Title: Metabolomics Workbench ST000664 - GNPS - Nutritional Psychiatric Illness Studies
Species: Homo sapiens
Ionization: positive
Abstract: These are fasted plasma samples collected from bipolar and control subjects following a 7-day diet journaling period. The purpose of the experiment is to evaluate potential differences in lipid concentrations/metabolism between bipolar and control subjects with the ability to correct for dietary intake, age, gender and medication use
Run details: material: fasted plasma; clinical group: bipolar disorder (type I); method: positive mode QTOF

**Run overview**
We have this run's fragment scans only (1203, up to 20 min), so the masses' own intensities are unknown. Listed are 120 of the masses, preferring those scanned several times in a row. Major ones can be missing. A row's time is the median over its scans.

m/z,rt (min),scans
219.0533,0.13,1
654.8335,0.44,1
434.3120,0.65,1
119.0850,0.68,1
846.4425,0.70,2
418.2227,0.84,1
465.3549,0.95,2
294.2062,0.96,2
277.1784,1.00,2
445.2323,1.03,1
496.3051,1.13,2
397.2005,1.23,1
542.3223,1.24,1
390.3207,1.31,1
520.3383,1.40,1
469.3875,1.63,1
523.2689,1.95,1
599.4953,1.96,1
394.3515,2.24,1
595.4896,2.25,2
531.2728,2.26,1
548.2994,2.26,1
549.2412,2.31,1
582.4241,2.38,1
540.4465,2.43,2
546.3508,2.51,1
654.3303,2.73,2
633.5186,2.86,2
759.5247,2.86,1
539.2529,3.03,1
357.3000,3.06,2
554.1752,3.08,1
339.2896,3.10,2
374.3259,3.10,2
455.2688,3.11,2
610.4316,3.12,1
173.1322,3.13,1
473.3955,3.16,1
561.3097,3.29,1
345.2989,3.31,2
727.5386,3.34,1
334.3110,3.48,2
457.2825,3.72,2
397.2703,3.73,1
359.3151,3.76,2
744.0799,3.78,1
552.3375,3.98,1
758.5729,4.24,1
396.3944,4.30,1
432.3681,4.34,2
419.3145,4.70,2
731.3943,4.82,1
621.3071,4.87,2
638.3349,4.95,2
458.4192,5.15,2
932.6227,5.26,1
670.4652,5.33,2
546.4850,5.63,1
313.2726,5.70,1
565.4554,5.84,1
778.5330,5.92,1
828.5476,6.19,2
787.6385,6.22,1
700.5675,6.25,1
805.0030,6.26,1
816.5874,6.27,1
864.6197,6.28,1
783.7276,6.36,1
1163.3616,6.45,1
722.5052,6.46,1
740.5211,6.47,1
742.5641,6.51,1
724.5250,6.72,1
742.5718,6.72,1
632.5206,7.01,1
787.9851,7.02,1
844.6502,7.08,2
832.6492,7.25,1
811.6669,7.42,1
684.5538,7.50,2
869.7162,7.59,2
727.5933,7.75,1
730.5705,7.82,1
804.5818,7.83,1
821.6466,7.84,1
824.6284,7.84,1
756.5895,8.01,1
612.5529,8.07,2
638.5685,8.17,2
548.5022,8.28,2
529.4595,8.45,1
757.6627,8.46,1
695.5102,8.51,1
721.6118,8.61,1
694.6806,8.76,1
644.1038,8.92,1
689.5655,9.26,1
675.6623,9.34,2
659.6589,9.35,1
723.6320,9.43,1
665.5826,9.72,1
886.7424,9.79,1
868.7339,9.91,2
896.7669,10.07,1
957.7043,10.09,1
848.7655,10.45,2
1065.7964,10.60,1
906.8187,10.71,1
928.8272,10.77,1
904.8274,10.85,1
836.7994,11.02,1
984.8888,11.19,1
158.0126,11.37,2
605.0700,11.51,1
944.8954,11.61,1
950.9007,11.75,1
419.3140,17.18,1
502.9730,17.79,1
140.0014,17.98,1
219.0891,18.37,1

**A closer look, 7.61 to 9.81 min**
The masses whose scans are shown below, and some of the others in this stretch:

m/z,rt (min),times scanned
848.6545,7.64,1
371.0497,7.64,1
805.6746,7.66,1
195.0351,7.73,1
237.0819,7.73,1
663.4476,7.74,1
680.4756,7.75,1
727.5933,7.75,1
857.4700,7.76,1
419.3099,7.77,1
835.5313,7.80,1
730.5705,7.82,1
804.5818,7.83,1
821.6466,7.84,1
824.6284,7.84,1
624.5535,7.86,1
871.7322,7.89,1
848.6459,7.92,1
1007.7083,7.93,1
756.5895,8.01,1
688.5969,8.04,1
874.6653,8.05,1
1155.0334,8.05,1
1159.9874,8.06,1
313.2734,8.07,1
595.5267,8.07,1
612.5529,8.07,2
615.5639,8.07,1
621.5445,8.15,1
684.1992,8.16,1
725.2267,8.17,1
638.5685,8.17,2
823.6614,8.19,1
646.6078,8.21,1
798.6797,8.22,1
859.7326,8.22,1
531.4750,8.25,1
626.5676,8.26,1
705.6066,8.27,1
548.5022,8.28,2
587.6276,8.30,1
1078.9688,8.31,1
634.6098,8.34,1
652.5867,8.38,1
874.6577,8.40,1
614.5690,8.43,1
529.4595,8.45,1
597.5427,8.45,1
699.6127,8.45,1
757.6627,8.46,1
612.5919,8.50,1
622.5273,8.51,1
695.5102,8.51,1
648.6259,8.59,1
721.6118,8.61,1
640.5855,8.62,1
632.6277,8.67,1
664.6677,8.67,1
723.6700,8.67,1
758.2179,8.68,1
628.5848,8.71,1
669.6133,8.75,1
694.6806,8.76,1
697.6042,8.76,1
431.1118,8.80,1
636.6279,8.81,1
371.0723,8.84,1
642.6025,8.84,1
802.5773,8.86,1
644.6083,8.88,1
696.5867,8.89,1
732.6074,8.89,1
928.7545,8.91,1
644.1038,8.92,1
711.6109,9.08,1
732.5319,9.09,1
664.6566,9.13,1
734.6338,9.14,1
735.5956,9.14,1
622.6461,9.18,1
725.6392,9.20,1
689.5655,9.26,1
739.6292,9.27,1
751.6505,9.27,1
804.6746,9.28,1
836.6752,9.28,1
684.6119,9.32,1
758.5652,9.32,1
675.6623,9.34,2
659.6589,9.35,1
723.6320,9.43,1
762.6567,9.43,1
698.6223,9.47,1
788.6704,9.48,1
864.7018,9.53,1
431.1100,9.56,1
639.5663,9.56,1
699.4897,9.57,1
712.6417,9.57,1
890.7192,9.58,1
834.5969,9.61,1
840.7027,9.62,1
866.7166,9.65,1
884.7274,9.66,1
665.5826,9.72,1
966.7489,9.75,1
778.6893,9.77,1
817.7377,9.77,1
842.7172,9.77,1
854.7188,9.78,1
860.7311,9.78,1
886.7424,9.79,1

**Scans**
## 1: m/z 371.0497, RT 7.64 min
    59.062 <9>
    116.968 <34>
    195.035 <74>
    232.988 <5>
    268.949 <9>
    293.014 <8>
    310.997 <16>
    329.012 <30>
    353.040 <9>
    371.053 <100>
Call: Tentative composition C29H7O+. Possibly formed in the source. Much of the strong signal is not assigned to this ion.

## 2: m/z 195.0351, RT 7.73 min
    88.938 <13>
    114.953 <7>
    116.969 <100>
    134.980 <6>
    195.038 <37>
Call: Likely inorganic or metal-containing ion. Confidence 0.80.

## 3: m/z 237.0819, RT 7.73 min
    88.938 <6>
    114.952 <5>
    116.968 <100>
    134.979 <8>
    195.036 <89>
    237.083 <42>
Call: Likely inorganic or metal-containing ion. Confidence 0.93.

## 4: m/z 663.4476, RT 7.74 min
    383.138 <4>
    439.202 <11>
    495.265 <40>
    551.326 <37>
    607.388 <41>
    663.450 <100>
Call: [M+H]+ of Tris(2,4-di-tert-butylphenyl)phosphate (C42H63O4P); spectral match. CC(C)(C)c1ccc(OP(=O)(Oc2ccc(C(C)(C)C)cc2C(C)(C)C)Oc2ccc(C(C)(C)C)cc2C(C)(C)C)c(C(C)(C)C)c1.
Peak assignments: 383.138: C22H24O4P+; 439.202: C26H32O4P+; 495.265: C30H40O4P+; 551.326: C34H48O4P+; 607.388: C38H56O4P+; 663.450: C42H64O4P+ precursor

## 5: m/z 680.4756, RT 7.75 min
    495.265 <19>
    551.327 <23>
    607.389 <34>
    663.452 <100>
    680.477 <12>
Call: Appears at about the same time as scan 4, and together they fit one molecule, C42H63O4P, as [M+H]+ there and [M+NH4]+ here. [M+NH4]+ of C42H63O4P; probably Tris(2,4-di-tert-butylphenyl)phosphate, CC(C)(C)c1ccc(OP(=O)(Oc2ccc(C(C)(C)C)cc2C(C)(C)C)Oc2ccc(C(C)(C)C)cc2C(C)(C)C)c(C(C)(C)C)c1 or a near isomer. Confidence 0.78. Likely class: Organic phosphoric acids and derivatives.
Peak assignments: 495.265: C30H40O4P+; 551.327: C34H48O4P+; 607.389: C38H56O4P+; 663.452: C42H64O4P+; 680.477: C42H67NO4P+ precursor
Structure candidates for C42H63O4P [M+NH4]+, most likely first: 0.41 Tris(2,4-di-tert-butylphenyl)phosphate, CC(C)(C)c1ccc(OP(=O)(Oc2ccc(C(C)(C)C)cc2C(C)(C)C)Oc2ccc(C(C)(C)C)cc2C(C)(C)C)c(C(C)(C)C)c1; 0.04 tris(3,5-ditert-butylphenyl) phosphate, CC(C)(C)c1cc(OP(=O)(Oc2cc(C(C)(C)C)cc(C(C)(C)C)c2)Oc2cc(C(C)(C)C)cc(C(C)(C)C)c2)cc(C(C)(C)C)c1; 0.55 not listed

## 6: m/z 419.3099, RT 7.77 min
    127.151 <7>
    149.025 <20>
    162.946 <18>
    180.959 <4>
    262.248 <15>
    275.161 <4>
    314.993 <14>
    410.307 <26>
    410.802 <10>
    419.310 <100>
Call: No confident formula. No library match.

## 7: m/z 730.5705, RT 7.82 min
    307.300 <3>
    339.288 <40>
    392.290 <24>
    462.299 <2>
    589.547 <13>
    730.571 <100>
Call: A weak lead: PE O-36:2, C41H80NO7P, [M+H]+. Confidence 0.54.
Peak assignments: 307.300: C21H39O+; 339.288: C21H39O3+; 392.290: C20H43NO4P+; 462.299: C23H45NO6P+; 730.571: C41H81NO7P+ precursor

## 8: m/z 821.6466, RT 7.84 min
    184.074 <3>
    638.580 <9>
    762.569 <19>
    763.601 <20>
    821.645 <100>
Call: Likely the lipid SM 41:2;O2 (C46H91N2O6P, [M+Na]+). Confidence 0.90.
Peak assignments: 763.601: C44H85NaO6P+; 821.645: C46H91N2NaO6P+ precursor

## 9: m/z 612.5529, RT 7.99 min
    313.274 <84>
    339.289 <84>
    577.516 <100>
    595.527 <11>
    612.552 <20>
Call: diacylglycerol; DG 16:0_18:1; C37H70O5; [M+NH4]+.
Peak assignments: 313.274: C19H37O3+; 339.289: C21H39O3+; 577.516: C37H69O4+; 595.527: C37H71O5+; 612.552: C37H74NO5+ precursor

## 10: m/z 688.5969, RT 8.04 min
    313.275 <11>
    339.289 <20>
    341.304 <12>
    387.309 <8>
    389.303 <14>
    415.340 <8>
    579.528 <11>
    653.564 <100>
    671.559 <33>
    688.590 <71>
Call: Precursor loses H2O + NH3 to 653.564. Formula candidates: C42H78N3O4+ 0.10. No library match.

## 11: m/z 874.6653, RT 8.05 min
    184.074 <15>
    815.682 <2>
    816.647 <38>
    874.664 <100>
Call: Tentative composition C52H93NO7P+. Confidence 0.59.
Peak assignments: 184.074: C5H15NO4P+; 874.664: C52H93NO7P+ precursor

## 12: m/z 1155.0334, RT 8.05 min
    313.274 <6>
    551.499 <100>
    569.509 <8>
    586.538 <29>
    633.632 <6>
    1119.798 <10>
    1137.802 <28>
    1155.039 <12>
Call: Tentative composition C70H140NO10+. Another ion of the same compound would help confirm this. Much of the strong signal is not assigned to this ion.

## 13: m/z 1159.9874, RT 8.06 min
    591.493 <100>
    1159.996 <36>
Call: Tentative composition C70H136NaO10+. Another ion of the same compound would help confirm this. Much of the strong signal is not assigned to this ion.

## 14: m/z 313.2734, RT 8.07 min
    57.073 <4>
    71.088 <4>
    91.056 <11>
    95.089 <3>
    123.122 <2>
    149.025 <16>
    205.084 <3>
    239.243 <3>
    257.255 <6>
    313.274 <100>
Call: Tentative composition C19H37O3+. Possibly formed in the source.

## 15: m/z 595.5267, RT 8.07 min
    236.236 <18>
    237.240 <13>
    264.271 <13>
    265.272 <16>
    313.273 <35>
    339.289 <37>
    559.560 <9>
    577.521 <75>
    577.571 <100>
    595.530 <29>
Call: Elutes with scan 9, and the two masses fit one molecule, C37H70O5, as [M+NH4]+ there and [M+H]+ here. That would make the ion C37H71O5+.

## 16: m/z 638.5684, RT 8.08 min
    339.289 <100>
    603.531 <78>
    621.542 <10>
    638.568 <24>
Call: Fragments are those of a diacylglycerol. Mass fits DG 18:1_18:1, C39H72O5, as [M+NH4]+.
Peak assignments: 339.289: C21H39O3+; 603.531: C39H71O4+; 621.542: C39H73O5+; 638.568: C39H76NO5+ precursor

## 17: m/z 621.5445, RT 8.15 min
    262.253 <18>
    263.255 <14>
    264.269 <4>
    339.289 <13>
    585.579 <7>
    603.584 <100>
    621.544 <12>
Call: Elutes with scan 16, and the two masses fit one molecule, C39H72O5, as [M+NH4]+ there and [M+H]+ here. So this ion is probably C39H73O5+.

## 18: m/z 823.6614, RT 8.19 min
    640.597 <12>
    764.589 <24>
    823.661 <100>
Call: [M+Na]+ of SM 41:1;O2, C46H93N2O6P. Confidence 0.95.
Peak assignments: 764.589: C43H84NNaO6P+; 823.661: C46H93N2NaO6P+ precursor

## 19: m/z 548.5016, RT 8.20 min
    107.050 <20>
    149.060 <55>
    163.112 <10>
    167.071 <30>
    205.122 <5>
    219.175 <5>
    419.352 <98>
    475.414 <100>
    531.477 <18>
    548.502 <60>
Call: Ion formula C35H66NO3+; adduct and structure open. Confidence 1.00. Likely class: Fatty Acyls.
Peak assignments: 107.050: C7H7O+; 149.060: C9H9O2+; 163.112: C11H15O+; 167.071: C9H11O3+; 205.122: C13H17O2+; 219.175: C15H23O+; 419.352: C27H47O3+; 475.414: C31H55O3+; 531.477: C35H63O3+; 548.502: C35H66NO3+ precursor

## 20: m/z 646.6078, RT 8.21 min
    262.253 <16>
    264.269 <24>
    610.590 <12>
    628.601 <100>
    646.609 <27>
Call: Likely formula C42H79NO3 ([M+H]+, ion C42H80NO3+). Confidence 0.99. Likely class: Sphingolipids.
Peak assignments: 262.253: C18H32N+; 264.269: C18H34N+; 610.590: C42H76NO+; 628.601: C42H78NO2+; 646.609: C42H80NO3+ precursor

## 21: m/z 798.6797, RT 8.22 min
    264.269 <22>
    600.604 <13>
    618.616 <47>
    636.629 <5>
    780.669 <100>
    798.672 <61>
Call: Ion C47H92NO8+; neutral C47H91NO8, RDBE 3; structure open.
Peak assignments: 264.269: C18H34N+; 600.604: C41H78NO+; 618.616: C41H80NO2+; 636.629: C41H82NO3+; 780.669: C47H90NO7+

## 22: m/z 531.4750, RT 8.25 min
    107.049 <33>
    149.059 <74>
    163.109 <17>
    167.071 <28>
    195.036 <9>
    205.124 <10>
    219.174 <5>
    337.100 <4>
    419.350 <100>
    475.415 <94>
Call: [M+H]+ of C35H62O3; probably Irganox 1076, CCCCCCCCCCCCCCCCCCOC(=O)CCc1cc(C(C)(C)C)c(O)c(C(C)(C)C)c1 or a near isomer. Confidence 0.76. Likely class: Fatty Acyls.
Peak assignments: 107.049: C7H7O+; 149.059: C9H9O2+; 167.071: C9H11O3+; 205.124: C13H17O2+; 219.174: C15H23O+; 419.350: C27H47O3+; 475.415: C31H55O3+

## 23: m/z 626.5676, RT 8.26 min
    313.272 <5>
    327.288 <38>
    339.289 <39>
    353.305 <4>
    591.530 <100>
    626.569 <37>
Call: Lipid: DG 17:0_18:1 (C38H72O5, [M+NH4]+).
Peak assignments: 327.288: C20H39O3+; 339.289: C21H39O3+; 353.305: C22H41O3+; 626.569: C38H76NO5+ precursor

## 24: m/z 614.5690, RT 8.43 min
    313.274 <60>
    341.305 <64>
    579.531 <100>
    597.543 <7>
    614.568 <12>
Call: [M+NH4]+ of DG 16:0_18:0, C37H72O5 (rule-based lipid annotation).
Peak assignments: 313.274: C19H37O3+; 341.305: C21H41O3+; 579.531: C37H71O4+; 597.543: C37H73O5+; 614.568: C37H76NO5+ precursor

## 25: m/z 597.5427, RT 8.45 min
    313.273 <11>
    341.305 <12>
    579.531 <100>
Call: Elutes with scan 24, and the two masses fit one molecule, C37H72O5, as [M+NH4]+ there and [M+H]+ here. So this ion is probably C37H73O5+.
Peak assignments: 313.273: C19H37O3+; 341.305: C21H41O3+; 579.531: C37H71O4+

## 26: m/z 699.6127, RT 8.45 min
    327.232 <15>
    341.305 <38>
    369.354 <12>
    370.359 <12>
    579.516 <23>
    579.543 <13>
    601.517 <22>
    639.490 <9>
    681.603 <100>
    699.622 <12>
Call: Tentative composition C42H83O7+. Another ion of the same compound would help confirm this. Confidence 0.56.
Peak assignments: 327.232: C22H31O2+; 341.305: C21H41O3+; 369.354: C27H45+; 601.517: C39H69O4+; 681.603: C42H81O6+; 699.622: C42H83O7+ precursor

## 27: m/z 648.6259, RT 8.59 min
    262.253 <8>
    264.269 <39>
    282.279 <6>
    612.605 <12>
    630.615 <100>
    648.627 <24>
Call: Level 3: Cer 18:1;O2/24:1 | C42H81NO3 | [M+H]+.
Peak assignments: 262.253: C18H32N+; 264.269: C18H34N+; 282.279: C18H36NO+; 612.605: C42H78NO+; 630.615: C42H80NO2+; 648.627: C42H82NO3+ precursor

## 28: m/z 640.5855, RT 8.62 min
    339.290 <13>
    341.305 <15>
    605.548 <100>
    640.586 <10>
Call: Likely formula C39H74O5 ([M+NH4]+, ion C39H78NO5+). Confidence 1.00. Likely class: Glycerolipids.
Peak assignments: 339.290: C21H39O3+; 341.305: C21H41O3+; 605.548: C39H73O4+; 640.586: C39H78NO5+ precursor

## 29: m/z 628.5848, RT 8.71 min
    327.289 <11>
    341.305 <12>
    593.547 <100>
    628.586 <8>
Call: Likely formula C38H74O5 ([M+NH4]+, ion C38H78NO5+). Confidence 0.99. Likely class: Glycerolipids.
Peak assignments: 327.289: C20H39O3+; 341.305: C21H41O3+; 593.547: C38H73O4+; 628.586: C38H78NO5+ precursor

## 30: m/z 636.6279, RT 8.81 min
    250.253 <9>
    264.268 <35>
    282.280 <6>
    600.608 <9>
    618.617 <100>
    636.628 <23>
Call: ceramide; Cer 18:1;O2/23:0; C41H81NO3; [M+H]+. Double-bond positions are not determined.
Peak assignments: 250.253: C17H32N+; 264.268: C18H34N+; 282.280: C18H36NO+; 600.608: C41H78NO+; 618.617: C41H80NO2+; 636.628: C41H82NO3+ precursor

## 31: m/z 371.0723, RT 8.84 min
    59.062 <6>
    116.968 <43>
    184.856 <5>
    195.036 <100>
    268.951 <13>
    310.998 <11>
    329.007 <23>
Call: No confident formula. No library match.

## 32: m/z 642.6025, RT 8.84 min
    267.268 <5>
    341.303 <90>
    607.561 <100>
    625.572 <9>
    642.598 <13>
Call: diacylglycerol; DG 18:0_18:0; C39H76O5; [M+NH4]+.
Peak assignments: 267.268: C18H35O+; 341.303: C21H41O3+; 642.598: C39H80NO5+ precursor

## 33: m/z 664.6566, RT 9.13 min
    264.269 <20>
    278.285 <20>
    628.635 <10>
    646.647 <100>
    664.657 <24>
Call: Likely formula C43H85NO3 ([M+H]+, ion C43H86NO3+). Confidence 0.99. Likely class: Sphingolipids.
Peak assignments: 264.269: C18H34N+; 278.285: C19H36N+; 628.635: C43H82NO+; 646.647: C43H84NO2+; 664.657: C43H86NO3+ precursor

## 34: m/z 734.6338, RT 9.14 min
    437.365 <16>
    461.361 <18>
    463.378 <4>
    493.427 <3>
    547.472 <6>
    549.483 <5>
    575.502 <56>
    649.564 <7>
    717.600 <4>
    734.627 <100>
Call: Likely formula C45H80O6 ([M+NH4]+, ion C45H84NO6+). Confidence 0.88. Likely class: Glycerolipids.
Peak assignments: 437.365: C27H49O4+; 461.361: C29H49O4+; 463.378: C29H51O4+; 493.427: C31H57O4+; 547.472: C35H63O4+; 575.502: C37H67O4+; 717.600: C45H81O6+; 734.627: C45H84NO6+ precursor

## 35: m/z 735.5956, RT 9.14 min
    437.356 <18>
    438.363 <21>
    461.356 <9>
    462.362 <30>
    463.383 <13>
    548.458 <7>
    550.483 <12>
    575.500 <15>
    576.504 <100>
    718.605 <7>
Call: Formula candidates: C40H84N2O7P+ 0.11. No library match.

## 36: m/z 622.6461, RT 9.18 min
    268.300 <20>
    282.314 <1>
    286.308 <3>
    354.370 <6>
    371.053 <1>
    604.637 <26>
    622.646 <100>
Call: Likely formula C41H83NO2 ([M+H]+, ion C41H84NO2+). Confidence 0.99. Likely class: Fatty Acyls.
Peak assignments: 268.300: C18H38N+; 282.314: C19H40N+; 604.637: C41H82NO+; 622.646: C41H84NO2+ precursor
Structure candidates for C41H83NO2 [M+H]+, most likely first: 0.19 CCCCCCCCCCCCCCCCCCCCCCC(=O)NC(C)C(O)CCCCCCCCCCCCCCC (in silico); 0.81 not listed

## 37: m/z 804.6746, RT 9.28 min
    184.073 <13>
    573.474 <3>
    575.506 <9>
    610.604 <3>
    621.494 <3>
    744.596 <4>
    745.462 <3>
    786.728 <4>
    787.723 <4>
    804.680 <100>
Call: Tentative composition C46H95NO7P+. This scan alone may not settle the call.

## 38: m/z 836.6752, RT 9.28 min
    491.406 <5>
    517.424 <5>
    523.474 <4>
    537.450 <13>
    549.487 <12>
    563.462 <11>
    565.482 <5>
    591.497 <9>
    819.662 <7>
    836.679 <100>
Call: Tentative composition C53H90NO6+.
Peak assignments: 491.406: C31H55O4+; 517.424: C33H57O4+; 523.474: C33H63O4+; 537.450: C33H61O5+; 549.487: C35H65O4+; 565.482: C35H65O5+; 591.497: C37H67O5+; 836.679: C53H90NO6+ precursor

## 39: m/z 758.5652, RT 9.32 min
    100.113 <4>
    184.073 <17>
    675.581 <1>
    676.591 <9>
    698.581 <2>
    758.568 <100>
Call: Fragments are those of a phosphatidylcholine. Mass fits PC 34:2, C42H80NO8P, as [M+H]+.
Peak assignments: 100.113: C6H14N+; 184.073: C5H15NO4P+; 676.591: C42H78NO5+; 758.568: C42H81NO8P+ precursor

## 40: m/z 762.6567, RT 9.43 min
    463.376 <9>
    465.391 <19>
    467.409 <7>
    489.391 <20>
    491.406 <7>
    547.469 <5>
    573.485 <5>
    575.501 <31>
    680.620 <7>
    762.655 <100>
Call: Level 4: C47H88NO6+.
Peak assignments: 463.376: C29H51O4+; 465.391: C29H53O4+; 467.409: C29H55O4+; 489.391: C31H53O4+; 547.469: C35H63O4+; 573.485: C37H65O4+; 575.501: C37H67O4+; 680.620: C42H82NO5+; 762.655: C47H88NO6+ precursor

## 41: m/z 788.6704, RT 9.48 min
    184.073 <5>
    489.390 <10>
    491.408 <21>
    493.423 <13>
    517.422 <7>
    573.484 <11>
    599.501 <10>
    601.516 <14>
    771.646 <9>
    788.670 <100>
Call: Lipid: TG 46:4 (C49H86O6, [M+NH4]+).
Peak assignments: 491.408: C31H55O4+; 493.423: C31H57O4+; 517.422: C33H57O4+; 599.501: C39H67O4+; 601.516: C39H69O4+; 771.646: C49H87O6+; 788.670: C49H90NO6+ precursor

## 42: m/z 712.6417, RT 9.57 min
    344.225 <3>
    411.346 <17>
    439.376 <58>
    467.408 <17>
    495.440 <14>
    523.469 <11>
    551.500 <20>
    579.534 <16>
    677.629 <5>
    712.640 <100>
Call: triacylglycerol; TG 40:0; C43H82O6; [M+NH4]+.
Peak assignments: 411.346: C25H47O4+; 439.376: C27H51O4+; 467.408: C29H55O4+; 495.440: C31H59O4+; 523.469: C33H63O4+; 551.500: C35H67O4+; 579.534: C37H71O4+; 712.640: C43H86NO6+ precursor

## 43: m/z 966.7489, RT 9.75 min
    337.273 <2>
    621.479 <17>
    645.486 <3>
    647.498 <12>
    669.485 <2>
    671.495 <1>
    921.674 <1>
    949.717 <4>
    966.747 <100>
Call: Formula only (level 4): ion C63H100NO6+; adduct uncertain.
Peak assignments: 337.273: C21H37O3+; 645.486: C43H65O4+; 669.485: C45H65O4+; 966.747: C63H100NO6+ precursor

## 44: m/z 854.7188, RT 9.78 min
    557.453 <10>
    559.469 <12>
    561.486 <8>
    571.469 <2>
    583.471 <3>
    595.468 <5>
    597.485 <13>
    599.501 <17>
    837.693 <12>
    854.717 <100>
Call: Level 3: TG 51:6 | C54H92O6 | [M+NH4]+.
Peak assignments: 557.453: C36H61O4+; 559.469: C36H63O4+; 561.486: C36H65O4+; 571.469: C37H63O4+; 583.471: C38H63O4+; 597.485: C39H65O4+; 599.501: C39H67O4+; 837.693: C54H93O6+; 854.717: C54H96NO6+ precursor

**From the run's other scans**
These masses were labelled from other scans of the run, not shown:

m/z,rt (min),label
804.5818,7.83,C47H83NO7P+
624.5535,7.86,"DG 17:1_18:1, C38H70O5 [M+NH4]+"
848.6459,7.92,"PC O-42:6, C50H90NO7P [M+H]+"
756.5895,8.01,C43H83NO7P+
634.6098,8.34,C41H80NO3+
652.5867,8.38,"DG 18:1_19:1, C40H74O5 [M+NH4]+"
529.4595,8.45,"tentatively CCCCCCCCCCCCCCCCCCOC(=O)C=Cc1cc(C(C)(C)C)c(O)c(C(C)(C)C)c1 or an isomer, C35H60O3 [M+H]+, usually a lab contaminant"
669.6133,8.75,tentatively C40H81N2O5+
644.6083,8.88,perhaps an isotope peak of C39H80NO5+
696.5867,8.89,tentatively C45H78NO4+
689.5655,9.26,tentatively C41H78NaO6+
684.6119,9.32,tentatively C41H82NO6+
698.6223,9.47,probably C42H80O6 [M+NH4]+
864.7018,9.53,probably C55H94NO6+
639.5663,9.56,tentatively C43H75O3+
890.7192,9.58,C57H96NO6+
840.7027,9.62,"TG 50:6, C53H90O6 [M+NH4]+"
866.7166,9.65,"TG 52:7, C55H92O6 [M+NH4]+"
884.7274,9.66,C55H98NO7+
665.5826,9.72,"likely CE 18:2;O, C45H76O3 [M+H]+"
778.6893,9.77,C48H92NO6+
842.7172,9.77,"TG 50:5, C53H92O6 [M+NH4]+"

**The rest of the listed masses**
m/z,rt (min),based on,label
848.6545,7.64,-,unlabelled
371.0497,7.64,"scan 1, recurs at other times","tentatively C29H7O+ (the spectrum may be mixed) (perhaps background, or a peak's tail)"
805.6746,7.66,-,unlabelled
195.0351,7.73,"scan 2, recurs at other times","probably an inorganic or metal-containing ion (perhaps background, or a peak's tail)"
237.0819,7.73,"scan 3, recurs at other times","probably an inorganic or metal-containing ion (perhaps background, or a peak's tail)"
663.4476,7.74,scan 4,"putatively Tris(2,4-di-tert-butylphenyl)phosphate, C42H63O4P [M+H]+, usually a lab contaminant"
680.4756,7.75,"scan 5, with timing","probably [M+NH4]+ of the molecule that gives 663.4476 (putatively Tris(2,4-di-tert-butylphenyl)phosphate), usually a lab contaminant"
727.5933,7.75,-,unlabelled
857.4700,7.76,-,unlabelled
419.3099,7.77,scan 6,unlabelled
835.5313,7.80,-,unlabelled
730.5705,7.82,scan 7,"tentatively PE O-36:2, C41H80NO7P [M+H]+"
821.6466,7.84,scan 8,"likely SM 41:2;O2, C46H91N2O6P [M+Na]+"
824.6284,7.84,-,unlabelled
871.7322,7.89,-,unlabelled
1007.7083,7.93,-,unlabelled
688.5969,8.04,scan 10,unlabelled
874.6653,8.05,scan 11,tentatively C52H93NO7P+
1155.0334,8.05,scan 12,tentatively C70H140NO10+ (the spectrum may be mixed)
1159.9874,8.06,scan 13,tentatively C70H136NaO10+ (the spectrum may be mixed)
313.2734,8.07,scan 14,tentatively C19H37O3+
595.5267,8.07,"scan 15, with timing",probably [M+H]+ of the molecule that gives 612.5529 (DG 16:0_18:1)
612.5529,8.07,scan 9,"DG 16:0_18:1, C37H70O5 [M+NH4]+"
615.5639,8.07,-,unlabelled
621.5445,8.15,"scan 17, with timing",probably [M+H]+ of the molecule that gives 638.5685 (DG 18:1_18:1)
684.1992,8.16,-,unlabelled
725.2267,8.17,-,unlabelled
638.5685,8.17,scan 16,"DG 18:1_18:1, C39H72O5 [M+NH4]+"
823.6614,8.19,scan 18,"SM 41:1;O2, C46H93N2O6P [M+Na]+"
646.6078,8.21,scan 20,probably C42H79NO3 [M+H]+
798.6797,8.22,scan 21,C47H92NO8+
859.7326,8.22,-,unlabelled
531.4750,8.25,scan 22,"likely Irganox 1076 or an isomer, C35H62O3 [M+H]+, usually a lab contaminant"
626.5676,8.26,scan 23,"DG 17:0_18:1, C38H72O5 [M+NH4]+"
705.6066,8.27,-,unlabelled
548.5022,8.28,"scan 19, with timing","probably [M+NH4]+ of the molecule that gives 531.4750 (likely Irganox 1076 or an isomer), usually a lab contaminant"
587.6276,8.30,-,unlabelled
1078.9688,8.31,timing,"probably [2M+NH4]+ of the molecule that gives 531.4750 (likely Irganox 1076 or an isomer), usually a lab contaminant"
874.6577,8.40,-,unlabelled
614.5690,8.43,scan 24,"DG 16:0_18:0, C37H72O5 [M+NH4]+"
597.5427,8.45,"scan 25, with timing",probably [M+H]+ of the molecule that gives 614.5690 (DG 16:0_18:0)
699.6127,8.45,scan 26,tentatively C42H83O7+
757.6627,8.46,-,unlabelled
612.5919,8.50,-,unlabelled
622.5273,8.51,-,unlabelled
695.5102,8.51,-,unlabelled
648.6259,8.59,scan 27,"Cer 18:1;O2/24:1, C42H81NO3 [M+H]+"
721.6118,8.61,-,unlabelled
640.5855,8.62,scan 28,probably C39H74O5 [M+NH4]+
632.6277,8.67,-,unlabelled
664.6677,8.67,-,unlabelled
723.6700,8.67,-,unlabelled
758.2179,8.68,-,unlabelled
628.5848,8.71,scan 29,probably C38H74O5 [M+NH4]+
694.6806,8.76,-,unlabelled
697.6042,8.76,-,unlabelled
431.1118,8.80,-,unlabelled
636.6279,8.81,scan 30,"Cer 18:1;O2/23:0, C41H81NO3 [M+H]+"
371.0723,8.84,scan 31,unlabelled
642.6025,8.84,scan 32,"DG 18:0_18:0, C39H76O5 [M+NH4]+"
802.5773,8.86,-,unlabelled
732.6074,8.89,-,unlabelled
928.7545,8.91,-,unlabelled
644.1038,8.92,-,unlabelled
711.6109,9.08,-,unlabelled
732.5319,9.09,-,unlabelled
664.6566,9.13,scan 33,probably C43H85NO3 [M+H]+
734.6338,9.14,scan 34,probably C45H80O6 [M+NH4]+
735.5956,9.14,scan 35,unlabelled
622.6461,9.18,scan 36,probably C41H83NO2 [M+H]+
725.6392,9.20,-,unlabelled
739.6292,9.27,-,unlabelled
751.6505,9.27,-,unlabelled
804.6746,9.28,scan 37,tentatively C46H95NO7P+
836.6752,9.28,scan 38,tentatively C53H90NO6+
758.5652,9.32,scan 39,"PC 34:2, C42H80NO8P [M+H]+"
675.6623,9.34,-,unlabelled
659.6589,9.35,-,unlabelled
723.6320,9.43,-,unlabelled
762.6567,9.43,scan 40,C47H88NO6+
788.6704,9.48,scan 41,"TG 46:4, C49H86O6 [M+NH4]+"
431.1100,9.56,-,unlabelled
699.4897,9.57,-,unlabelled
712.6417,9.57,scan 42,"TG 40:0, C43H82O6 [M+NH4]+"
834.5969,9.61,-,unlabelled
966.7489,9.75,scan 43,C63H100NO6+
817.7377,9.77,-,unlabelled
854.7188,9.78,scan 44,"TG 51:6, C54H92O6 [M+NH4]+"
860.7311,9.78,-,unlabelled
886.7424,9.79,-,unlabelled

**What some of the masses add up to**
- At 7.74 min, 2 masses probably come from one molecule, putatively Tris(2,4-di-tert-butylphenyl)phosphate (C42H63O4P), usually a lab contaminant: 663.4476 [M+H]+ and 680.4756 [M+NH4]+.
- At 8.07 min, 2 masses probably come from one molecule, DG 16:0_18:1 (C37H70O5): 612.5529 [M+NH4]+ and 595.5267 [M+H]+.
- At 8.17 min, 2 masses probably come from one molecule, DG 18:1_18:1 (C39H72O5): 638.5685 [M+NH4]+ and 621.5445 [M+H]+.
- At 8.25 min, 3 masses probably come from one molecule, likely Irganox 1076 or an isomer (C35H62O3), usually a lab contaminant: 531.4750 [M+H]+, 548.5022 [M+NH4]+ and 1078.9688 [2M+NH4]+.
- At 8.43 min, 2 masses probably come from one molecule, DG 16:0_18:0 (C37H72O5): 614.5690 [M+NH4]+ and 597.5427 [M+H]+.